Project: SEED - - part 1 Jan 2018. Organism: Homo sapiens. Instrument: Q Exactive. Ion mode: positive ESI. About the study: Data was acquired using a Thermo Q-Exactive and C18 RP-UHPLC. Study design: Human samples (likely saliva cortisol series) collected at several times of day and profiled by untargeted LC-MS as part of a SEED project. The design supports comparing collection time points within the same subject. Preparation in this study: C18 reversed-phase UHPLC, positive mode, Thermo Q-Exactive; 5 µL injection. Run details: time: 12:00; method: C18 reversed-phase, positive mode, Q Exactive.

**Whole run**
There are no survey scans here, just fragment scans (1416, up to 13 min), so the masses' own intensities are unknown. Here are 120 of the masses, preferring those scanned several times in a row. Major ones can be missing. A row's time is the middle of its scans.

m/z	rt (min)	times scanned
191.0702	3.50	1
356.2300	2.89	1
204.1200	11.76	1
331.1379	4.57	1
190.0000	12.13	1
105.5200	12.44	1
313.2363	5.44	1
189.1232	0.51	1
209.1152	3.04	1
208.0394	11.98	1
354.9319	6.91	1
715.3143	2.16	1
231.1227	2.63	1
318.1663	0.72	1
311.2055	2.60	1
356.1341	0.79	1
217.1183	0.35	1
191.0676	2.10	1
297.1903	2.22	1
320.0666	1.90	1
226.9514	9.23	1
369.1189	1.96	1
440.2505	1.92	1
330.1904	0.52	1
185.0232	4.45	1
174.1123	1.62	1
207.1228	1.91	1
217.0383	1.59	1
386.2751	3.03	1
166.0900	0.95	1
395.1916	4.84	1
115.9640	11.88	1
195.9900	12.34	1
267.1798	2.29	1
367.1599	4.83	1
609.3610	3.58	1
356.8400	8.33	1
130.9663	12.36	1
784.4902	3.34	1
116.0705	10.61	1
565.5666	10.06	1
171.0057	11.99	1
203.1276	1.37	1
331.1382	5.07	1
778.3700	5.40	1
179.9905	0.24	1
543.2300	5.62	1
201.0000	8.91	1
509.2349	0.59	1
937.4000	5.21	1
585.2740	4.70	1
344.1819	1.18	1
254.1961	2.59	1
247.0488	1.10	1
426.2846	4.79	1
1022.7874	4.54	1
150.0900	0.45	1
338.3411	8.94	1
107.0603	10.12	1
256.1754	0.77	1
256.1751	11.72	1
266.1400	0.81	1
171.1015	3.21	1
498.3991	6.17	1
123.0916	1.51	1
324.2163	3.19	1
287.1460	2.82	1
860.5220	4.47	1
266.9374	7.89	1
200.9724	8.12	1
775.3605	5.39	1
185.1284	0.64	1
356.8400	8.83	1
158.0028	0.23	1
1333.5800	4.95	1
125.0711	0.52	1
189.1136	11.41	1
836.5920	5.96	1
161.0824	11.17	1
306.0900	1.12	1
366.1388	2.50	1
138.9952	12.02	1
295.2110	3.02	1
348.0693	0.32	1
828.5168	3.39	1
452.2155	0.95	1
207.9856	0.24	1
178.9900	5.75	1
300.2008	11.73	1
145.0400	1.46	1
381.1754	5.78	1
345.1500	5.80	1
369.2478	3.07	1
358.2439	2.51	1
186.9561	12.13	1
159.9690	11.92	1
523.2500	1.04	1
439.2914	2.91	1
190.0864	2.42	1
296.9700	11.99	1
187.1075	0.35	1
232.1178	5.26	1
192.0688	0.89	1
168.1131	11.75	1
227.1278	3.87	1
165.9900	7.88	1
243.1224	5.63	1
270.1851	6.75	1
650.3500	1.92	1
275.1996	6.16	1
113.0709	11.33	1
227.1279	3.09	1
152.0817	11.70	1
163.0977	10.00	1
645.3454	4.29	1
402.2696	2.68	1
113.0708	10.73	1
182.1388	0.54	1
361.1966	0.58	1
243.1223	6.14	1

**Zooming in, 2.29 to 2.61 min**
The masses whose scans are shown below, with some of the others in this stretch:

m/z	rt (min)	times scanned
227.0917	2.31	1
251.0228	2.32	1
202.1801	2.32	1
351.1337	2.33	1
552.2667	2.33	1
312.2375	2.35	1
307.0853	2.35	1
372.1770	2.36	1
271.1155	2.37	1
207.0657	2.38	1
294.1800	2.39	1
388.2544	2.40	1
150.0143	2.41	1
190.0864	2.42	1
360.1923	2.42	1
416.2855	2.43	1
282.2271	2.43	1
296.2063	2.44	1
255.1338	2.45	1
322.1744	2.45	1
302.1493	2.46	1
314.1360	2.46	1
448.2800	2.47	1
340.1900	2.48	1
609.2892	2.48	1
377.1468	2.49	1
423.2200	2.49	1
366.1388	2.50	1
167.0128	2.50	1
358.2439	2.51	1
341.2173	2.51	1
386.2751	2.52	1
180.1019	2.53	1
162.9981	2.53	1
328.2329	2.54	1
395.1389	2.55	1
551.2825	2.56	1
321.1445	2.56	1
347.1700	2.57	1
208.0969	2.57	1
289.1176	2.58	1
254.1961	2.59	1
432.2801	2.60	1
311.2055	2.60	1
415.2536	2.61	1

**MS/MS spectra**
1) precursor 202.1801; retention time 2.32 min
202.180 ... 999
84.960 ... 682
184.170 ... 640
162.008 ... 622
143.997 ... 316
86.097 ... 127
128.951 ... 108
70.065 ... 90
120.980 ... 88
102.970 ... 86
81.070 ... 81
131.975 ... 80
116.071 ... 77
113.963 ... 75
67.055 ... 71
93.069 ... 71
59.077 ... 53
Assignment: Losses from the precursor: H2O to 184.170. The ion is C11H24NO2+.

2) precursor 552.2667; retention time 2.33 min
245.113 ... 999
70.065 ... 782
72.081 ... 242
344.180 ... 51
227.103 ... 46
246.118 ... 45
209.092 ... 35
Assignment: Ion C25H38N5O9+, likely [M+H]+ of C25H37N5O9; structure open. (p = 0.94).
Possible structures for C25H37N5O9 [M+H]+ (probability):
  CC(C)C(NC(=O)C1CCCN1C(=O)C1CCC(=O)N1)C(=O)N1CCCC1C(=O)NC(CCC(=O)O)C(=O)O (in silico): 10%
  not listed: 90%

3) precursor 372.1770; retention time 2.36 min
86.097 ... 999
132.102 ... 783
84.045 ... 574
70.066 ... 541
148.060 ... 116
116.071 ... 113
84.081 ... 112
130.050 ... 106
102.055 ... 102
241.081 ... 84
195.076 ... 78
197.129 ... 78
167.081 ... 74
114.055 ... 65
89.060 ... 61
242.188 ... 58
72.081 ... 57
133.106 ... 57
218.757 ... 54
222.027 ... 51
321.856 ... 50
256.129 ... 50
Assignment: The ion is C16H26N3O7+. (p = 1.00). Likely class: Carboxylic acids and derivatives.
Possible structures for C16H27N3O8 [M+H-H2O]+ (probability):
  Glu-Glu-Leu, CC(C)CC(NC(=O)C(CCC(=O)O)NC(=O)C(N)CCC(=O)O)C(=O)O: 10%
  Glu-Glu-Ile, CCC(C)C(NC(=O)C(CCC(=O)O)NC(=O)C(N)CCC(=O)O)C(=O)O: 4%
  not listed: 86%

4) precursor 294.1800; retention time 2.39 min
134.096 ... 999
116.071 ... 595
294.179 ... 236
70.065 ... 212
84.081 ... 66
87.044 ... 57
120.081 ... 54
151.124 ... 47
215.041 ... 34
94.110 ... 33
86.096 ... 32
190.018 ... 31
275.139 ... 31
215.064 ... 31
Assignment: Small ions: 134.096 C9H12N+, 116.071 C5H10NO2+, 87.044 C4H7O2+, 84.081 C5H10N+, 70.065 C4H8N+.

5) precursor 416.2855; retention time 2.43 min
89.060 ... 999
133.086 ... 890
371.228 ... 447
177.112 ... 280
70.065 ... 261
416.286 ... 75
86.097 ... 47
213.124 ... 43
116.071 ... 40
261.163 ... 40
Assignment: Losses from the precursor: C2H7N to 371.228. Tentative composition C18H42NO9+. (p = 0.84)

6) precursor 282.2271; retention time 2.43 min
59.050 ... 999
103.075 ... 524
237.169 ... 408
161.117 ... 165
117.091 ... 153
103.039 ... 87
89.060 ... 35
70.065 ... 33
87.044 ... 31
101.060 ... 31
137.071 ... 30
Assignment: Losses from the precursor: C2H7N to 237.169. Tentative composition C13H32NO5+. (p = 0.70) Likely class: Organooxygen compounds.

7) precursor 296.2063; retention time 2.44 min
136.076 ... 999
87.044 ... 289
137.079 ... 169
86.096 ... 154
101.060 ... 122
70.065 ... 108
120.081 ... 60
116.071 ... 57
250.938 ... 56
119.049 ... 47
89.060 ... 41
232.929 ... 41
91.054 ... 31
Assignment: Tentative composition C13H30NO6+. This ion alone may not settle the call. (p = 0.52)

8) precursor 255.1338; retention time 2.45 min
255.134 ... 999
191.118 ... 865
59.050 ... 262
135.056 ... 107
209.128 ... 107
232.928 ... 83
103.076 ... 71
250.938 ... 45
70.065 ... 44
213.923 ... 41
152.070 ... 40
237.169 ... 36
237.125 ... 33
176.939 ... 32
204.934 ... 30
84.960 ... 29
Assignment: Losses from the precursor: CH2O2 to 209.128, CH2O2 + H2O to 191.118. Ion C12H19N2O4+, likely [M+H]+ of C12H18N2O4; structure open. (p = 0.88).
Possible structures for C12H18N2O4 [M+H]+ (probability):
  CCC(C)(O)c1cnc(CC(C)C(=O)O)c(=O)[nH]1 (in silico): 9%
  CC(Cc1cnc(C(O)C(C)C)c(=O)[nH]1)C(=O)O (in silico): 3%
  not listed: 88%

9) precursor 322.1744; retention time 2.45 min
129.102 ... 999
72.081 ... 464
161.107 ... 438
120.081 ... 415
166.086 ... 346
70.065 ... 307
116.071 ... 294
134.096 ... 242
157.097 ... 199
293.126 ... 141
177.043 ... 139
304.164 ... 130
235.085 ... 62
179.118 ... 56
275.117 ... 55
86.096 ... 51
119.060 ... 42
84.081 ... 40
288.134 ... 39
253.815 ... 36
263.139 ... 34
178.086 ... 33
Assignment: Losses from the precursor: H2O to 304.164. Tentatively Val-Gly-Phe, CC(C)C(N)C(=O)NCC(=O)NC(Cc1ccccc1)C(=O)O or a related isomer (C16H23N3O4, [M+H]+). (p = 0.63)

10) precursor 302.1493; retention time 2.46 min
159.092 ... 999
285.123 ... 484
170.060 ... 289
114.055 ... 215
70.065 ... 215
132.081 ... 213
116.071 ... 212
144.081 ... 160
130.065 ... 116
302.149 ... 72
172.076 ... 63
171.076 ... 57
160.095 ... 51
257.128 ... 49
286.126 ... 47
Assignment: C16H19N3O3, [M+H]+: trp-pro or an isomer (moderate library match). NC(Cc1c[nH]c2ccccc12)C(=O)N1CCCC1C(=O)O

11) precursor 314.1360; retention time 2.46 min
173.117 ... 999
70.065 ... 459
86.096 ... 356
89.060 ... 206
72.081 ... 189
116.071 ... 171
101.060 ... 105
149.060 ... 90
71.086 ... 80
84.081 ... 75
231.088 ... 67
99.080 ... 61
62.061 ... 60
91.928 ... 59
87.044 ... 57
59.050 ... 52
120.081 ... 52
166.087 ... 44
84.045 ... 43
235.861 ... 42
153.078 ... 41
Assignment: Losses from the precursor: C2H8NO4P to 173.117. Small ions: 173.117 C9H17O3+, 89.060 C4H9O2+, 86.096 C5H12N+, 72.081 C4H10N+, 70.065 C4H8N+. Ranked ion formulas (unconfirmed): C11H25NO7P+, score 0.36.

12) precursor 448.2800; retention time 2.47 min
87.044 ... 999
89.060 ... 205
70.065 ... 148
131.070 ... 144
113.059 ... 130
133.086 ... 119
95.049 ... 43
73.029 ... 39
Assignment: Small ions: 133.086 C6H13O3+, 131.070 C6H11O3+, 89.060 C4H9O2+, 87.044 C4H7O2+, 70.065 C4H8N+. Ranked ion formulas (unconfirmed): C24H38N3O5+, score 0.62; C22H43NO6P+, score 0.11. The first would be C24H37N3O5 as [M+H]+.

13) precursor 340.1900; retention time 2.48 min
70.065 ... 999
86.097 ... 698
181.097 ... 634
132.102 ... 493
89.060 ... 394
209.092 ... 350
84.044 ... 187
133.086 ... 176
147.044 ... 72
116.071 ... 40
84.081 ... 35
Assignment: Small ions: 132.102 C6H14NO2+, 89.060 C4H9O2+, 86.097 C5H12N+, 84.044 C4H6NO+, 70.065 C4H8N+.

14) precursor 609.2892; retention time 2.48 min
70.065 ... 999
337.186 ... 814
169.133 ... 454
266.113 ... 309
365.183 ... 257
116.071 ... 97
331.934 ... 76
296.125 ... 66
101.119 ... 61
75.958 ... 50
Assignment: Small ions: 116.071 C5H10NO2+, 70.065 C4H8N+.

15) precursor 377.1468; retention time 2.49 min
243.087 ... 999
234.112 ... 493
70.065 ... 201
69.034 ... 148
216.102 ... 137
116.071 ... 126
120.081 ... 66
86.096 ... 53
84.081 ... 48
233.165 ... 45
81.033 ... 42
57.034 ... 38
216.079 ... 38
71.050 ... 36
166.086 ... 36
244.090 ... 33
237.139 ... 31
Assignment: Small ions: 120.081 C8H10N+, 116.071 C5H10NO2+, 86.096 C5H12N+, 70.065 C4H8N+, 69.034 C4H5O+. Ranked ion formulas (unconfirmed): C20H22N2NaO4+, score 0.13. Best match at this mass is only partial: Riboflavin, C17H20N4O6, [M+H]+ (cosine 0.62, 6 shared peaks).

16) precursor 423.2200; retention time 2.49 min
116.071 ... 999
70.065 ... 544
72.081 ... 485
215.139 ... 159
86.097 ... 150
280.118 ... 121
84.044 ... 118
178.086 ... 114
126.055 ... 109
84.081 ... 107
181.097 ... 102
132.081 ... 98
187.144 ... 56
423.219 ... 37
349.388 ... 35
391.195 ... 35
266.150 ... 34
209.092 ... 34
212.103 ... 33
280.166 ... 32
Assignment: Small ions: 116.071 C5H10NO2+, 86.097 C5H12N+, 84.044 C4H6NO+, 72.081 C4H10N+, 70.065 C4H8N+.

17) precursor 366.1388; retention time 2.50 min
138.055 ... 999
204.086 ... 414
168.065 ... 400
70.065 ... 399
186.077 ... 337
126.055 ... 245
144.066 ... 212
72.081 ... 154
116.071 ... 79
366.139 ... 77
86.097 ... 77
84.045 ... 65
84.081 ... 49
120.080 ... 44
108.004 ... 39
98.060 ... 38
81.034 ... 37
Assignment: Elutes with scan 9, and the two masses fit one molecule, C16H23N3O4, as [M+H]+ there and [M+2Na-H]+ here. Without that clue: Losses from the precursor: C6H10O5 to 204.086, C6H12O6 to 186.077. Tentatively Gal.beta.1-4GlcNAc, CC(=O)NC1C(O)OC(CO)C(OC2OC(CO)C(O)C(O)C2O)C1O or a related isomer (C14H25NO11, [M+H-H2O]+). (p = 0.63)

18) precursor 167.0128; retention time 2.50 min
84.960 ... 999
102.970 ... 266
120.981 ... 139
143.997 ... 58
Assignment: Likely inorganic or metal-containing ion. (p = 0.80)

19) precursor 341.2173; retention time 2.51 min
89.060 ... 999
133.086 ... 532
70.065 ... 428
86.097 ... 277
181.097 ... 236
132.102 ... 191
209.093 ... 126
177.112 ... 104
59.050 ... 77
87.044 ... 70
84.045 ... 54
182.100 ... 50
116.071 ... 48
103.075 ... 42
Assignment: Small ions: 133.086 C6H13O3+, 132.102 C6H14NO2+, 89.060 C4H9O2+, 86.097 C5H12N+, 70.065 C4H8N+. Ranked ion formulas (unconfirmed): C16H29N4O4+, score 0.08.

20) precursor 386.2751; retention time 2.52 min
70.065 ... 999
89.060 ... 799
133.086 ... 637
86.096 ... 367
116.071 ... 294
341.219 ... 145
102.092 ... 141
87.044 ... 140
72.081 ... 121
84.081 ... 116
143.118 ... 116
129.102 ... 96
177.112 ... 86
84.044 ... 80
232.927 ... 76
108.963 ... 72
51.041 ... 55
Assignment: Losses from the precursor: C2H7N to 341.219. Small ions: 133.086 C6H13O3+, 116.071 C5H10NO2+, 89.060 C4H9O2+, 86.096 C5H12N+, 70.065 C4H8N+. Ranked ion formulas (unconfirmed): C18H36N5O4+, score 0.12.

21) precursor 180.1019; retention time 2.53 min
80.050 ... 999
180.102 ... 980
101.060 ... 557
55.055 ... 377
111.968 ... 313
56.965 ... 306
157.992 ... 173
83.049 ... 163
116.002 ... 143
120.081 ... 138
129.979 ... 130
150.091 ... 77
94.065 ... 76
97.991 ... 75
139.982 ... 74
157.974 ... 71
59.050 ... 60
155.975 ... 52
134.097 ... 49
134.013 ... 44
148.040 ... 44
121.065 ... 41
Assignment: Losses from the precursor: C2H4O2 to 120.081. Tentative composition C10H14NO2+. (p = 0.84).
Possible structures for C10H14NO2 [M]+ (probability):
  carboxybutylpyridinium, O=C(O)CCCC[n+]1ccccc1: 24%
  not listed: 76%

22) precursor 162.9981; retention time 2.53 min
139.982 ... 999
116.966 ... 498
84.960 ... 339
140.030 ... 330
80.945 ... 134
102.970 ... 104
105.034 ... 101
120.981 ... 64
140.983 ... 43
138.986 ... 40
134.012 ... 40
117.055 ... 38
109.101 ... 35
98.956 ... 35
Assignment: Likely inorganic or metal-containing ion. This scan alone may not settle the call. (p = 0.78)

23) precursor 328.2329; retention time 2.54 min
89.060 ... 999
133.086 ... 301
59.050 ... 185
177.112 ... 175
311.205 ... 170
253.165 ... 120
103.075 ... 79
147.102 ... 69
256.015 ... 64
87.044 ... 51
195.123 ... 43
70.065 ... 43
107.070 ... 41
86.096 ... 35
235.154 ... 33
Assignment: [M+NH4]+ of C14H30O7; best candidate, uncertain: COCCOCCOCCOCCOCCOCCOC. (p = 0.59). Likely class: Organooxygen compounds.
Possible structures for C14H30O7 [M+NH4]+ (probability):
  COCCOCCOCCOCCOCCOCCOC: 59%
  not listed: 41%

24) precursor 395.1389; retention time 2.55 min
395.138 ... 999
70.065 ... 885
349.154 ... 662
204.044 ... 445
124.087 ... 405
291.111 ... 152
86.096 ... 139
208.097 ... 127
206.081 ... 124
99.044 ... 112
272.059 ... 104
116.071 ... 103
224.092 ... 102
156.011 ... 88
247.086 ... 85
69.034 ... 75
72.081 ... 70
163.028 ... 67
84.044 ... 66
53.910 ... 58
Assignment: Tentative composition C17H23N4O5S+. This scan alone may not settle the call. (p = 0.64)

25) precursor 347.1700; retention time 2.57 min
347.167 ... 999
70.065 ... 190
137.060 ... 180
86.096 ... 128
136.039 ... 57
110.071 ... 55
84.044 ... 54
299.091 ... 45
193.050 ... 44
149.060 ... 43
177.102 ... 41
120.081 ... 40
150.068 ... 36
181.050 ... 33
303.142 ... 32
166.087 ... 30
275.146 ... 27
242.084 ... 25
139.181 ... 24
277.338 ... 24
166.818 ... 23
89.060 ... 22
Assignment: Small ions: 137.060 C8H9O2+, 110.071 C5H8N3+, 86.096 C5H12N+, 84.044 C4H6NO+, 70.065 C4H8N+.

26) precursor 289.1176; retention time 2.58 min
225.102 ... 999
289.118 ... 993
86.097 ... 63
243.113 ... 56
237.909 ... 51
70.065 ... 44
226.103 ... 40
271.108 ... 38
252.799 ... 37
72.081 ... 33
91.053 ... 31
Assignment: Losses from the precursor: CH2O2 + H2O to 225.102. Ion C15H17N2O4+, likely [M+H]+ of C15H16N2O4; structure open. (p = 0.89).
Possible structures for C15H16N2O4 [M+H]+ (probability):
  Apaziquone, Cn1c(C=CCO)c(CO)c2c1C(=O)C=C(N1CC1)C2=O: 36%
  not listed: 64%

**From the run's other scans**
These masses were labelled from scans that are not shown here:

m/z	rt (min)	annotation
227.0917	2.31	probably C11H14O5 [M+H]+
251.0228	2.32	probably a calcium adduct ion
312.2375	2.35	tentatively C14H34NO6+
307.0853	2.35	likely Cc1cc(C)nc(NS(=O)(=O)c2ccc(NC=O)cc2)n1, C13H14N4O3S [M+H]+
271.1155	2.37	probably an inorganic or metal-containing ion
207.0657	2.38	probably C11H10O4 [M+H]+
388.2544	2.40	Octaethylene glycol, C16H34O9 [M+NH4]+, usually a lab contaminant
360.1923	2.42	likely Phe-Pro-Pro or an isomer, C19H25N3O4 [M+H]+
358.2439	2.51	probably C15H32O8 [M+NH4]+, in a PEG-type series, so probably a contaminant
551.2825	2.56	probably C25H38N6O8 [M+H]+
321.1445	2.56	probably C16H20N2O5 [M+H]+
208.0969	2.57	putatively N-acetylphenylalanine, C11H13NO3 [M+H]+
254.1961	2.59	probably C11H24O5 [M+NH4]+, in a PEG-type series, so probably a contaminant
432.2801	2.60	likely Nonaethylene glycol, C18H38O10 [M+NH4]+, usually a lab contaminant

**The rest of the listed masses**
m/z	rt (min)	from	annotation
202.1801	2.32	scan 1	probably C11H24NO2+
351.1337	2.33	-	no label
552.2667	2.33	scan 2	probably C25H37N5O9 [M+H]+
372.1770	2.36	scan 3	C16H26N3O7+
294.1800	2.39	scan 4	no label
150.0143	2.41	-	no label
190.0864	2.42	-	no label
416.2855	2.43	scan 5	tentatively C18H42NO9+, in a PEG-type series, so probably a contaminant
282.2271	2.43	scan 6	tentatively C13H32NO5+
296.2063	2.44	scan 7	tentatively C13H30NO6+
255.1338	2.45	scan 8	probably C12H18N2O4 [M+H]+
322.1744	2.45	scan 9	tentatively Val-Gly-Phe or an isomer, C16H23N3O4 [M+H]+
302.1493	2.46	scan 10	tentatively trp-pro or an isomer, C16H19N3O3 [M+H]+
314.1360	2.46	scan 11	no label
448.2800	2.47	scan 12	no label
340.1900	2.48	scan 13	no label
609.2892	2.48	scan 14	no label
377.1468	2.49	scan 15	no label
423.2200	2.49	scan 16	no label
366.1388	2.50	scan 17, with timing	tentatively Gal.beta.1-4GlcNAc or an isomer, C14H25NO11 [M+H-H2O]+, though it may just be [M+2Na-H]+ of the molecule that gives 322.1744 (tentatively Val-Gly-Phe or an isomer)
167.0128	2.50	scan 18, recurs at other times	probably an inorganic or metal-containing ion (perhaps background, or a peak's tail)
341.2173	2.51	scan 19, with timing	probably [M+H]+ of the molecule that gives 358.2439 (C15H32O8), in a PEG-type series, so probably a contaminant
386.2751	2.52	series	probably a PEG-type polymer or detergent, one of a series with steps of C2H4O
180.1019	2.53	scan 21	tentatively C10H14NO2+
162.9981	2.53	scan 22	probably an inorganic or metal-containing ion
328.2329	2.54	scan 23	tentatively COCCOCCOCCOCCOCCOCCOC, C14H30O7 [M+NH4]+, usually a lab contaminant
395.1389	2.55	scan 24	tentatively C17H23N4O5S+
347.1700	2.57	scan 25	no label
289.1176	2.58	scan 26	probably C15H16N2O4 [M+H]+
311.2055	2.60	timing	probably [M+H]+ of the molecule that gives 328.2329 (tentatively COCCOCCOCCOCCOCCOCCOC), usually a lab contaminant
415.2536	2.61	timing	probably [M+H]+ of the molecule that gives 432.2801 (likely Nonaethylene glycol), usually a lab contaminant

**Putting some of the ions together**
- At 2.51 min, 2 masses probably come from one molecule, C15H32O8, in a PEG-type series, so probably a contaminant: 358.2439 [M+NH4]+ and 341.2173 [M+H]+.
- At 2.54 min, 2 masses probably come from one molecule, tentatively COCCOCCOCCOCCOCCOCCOC (C14H30O7), usually a lab contaminant: 328.2329 [M+NH4]+ and 311.2055 [M+H]+.
- At 2.60 min, 2 masses probably come from one molecule, likely Nonaethylene glycol (C18H38O10), usually a lab contaminant: 432.2801 [M+NH4]+ and 415.2536 [M+H]+.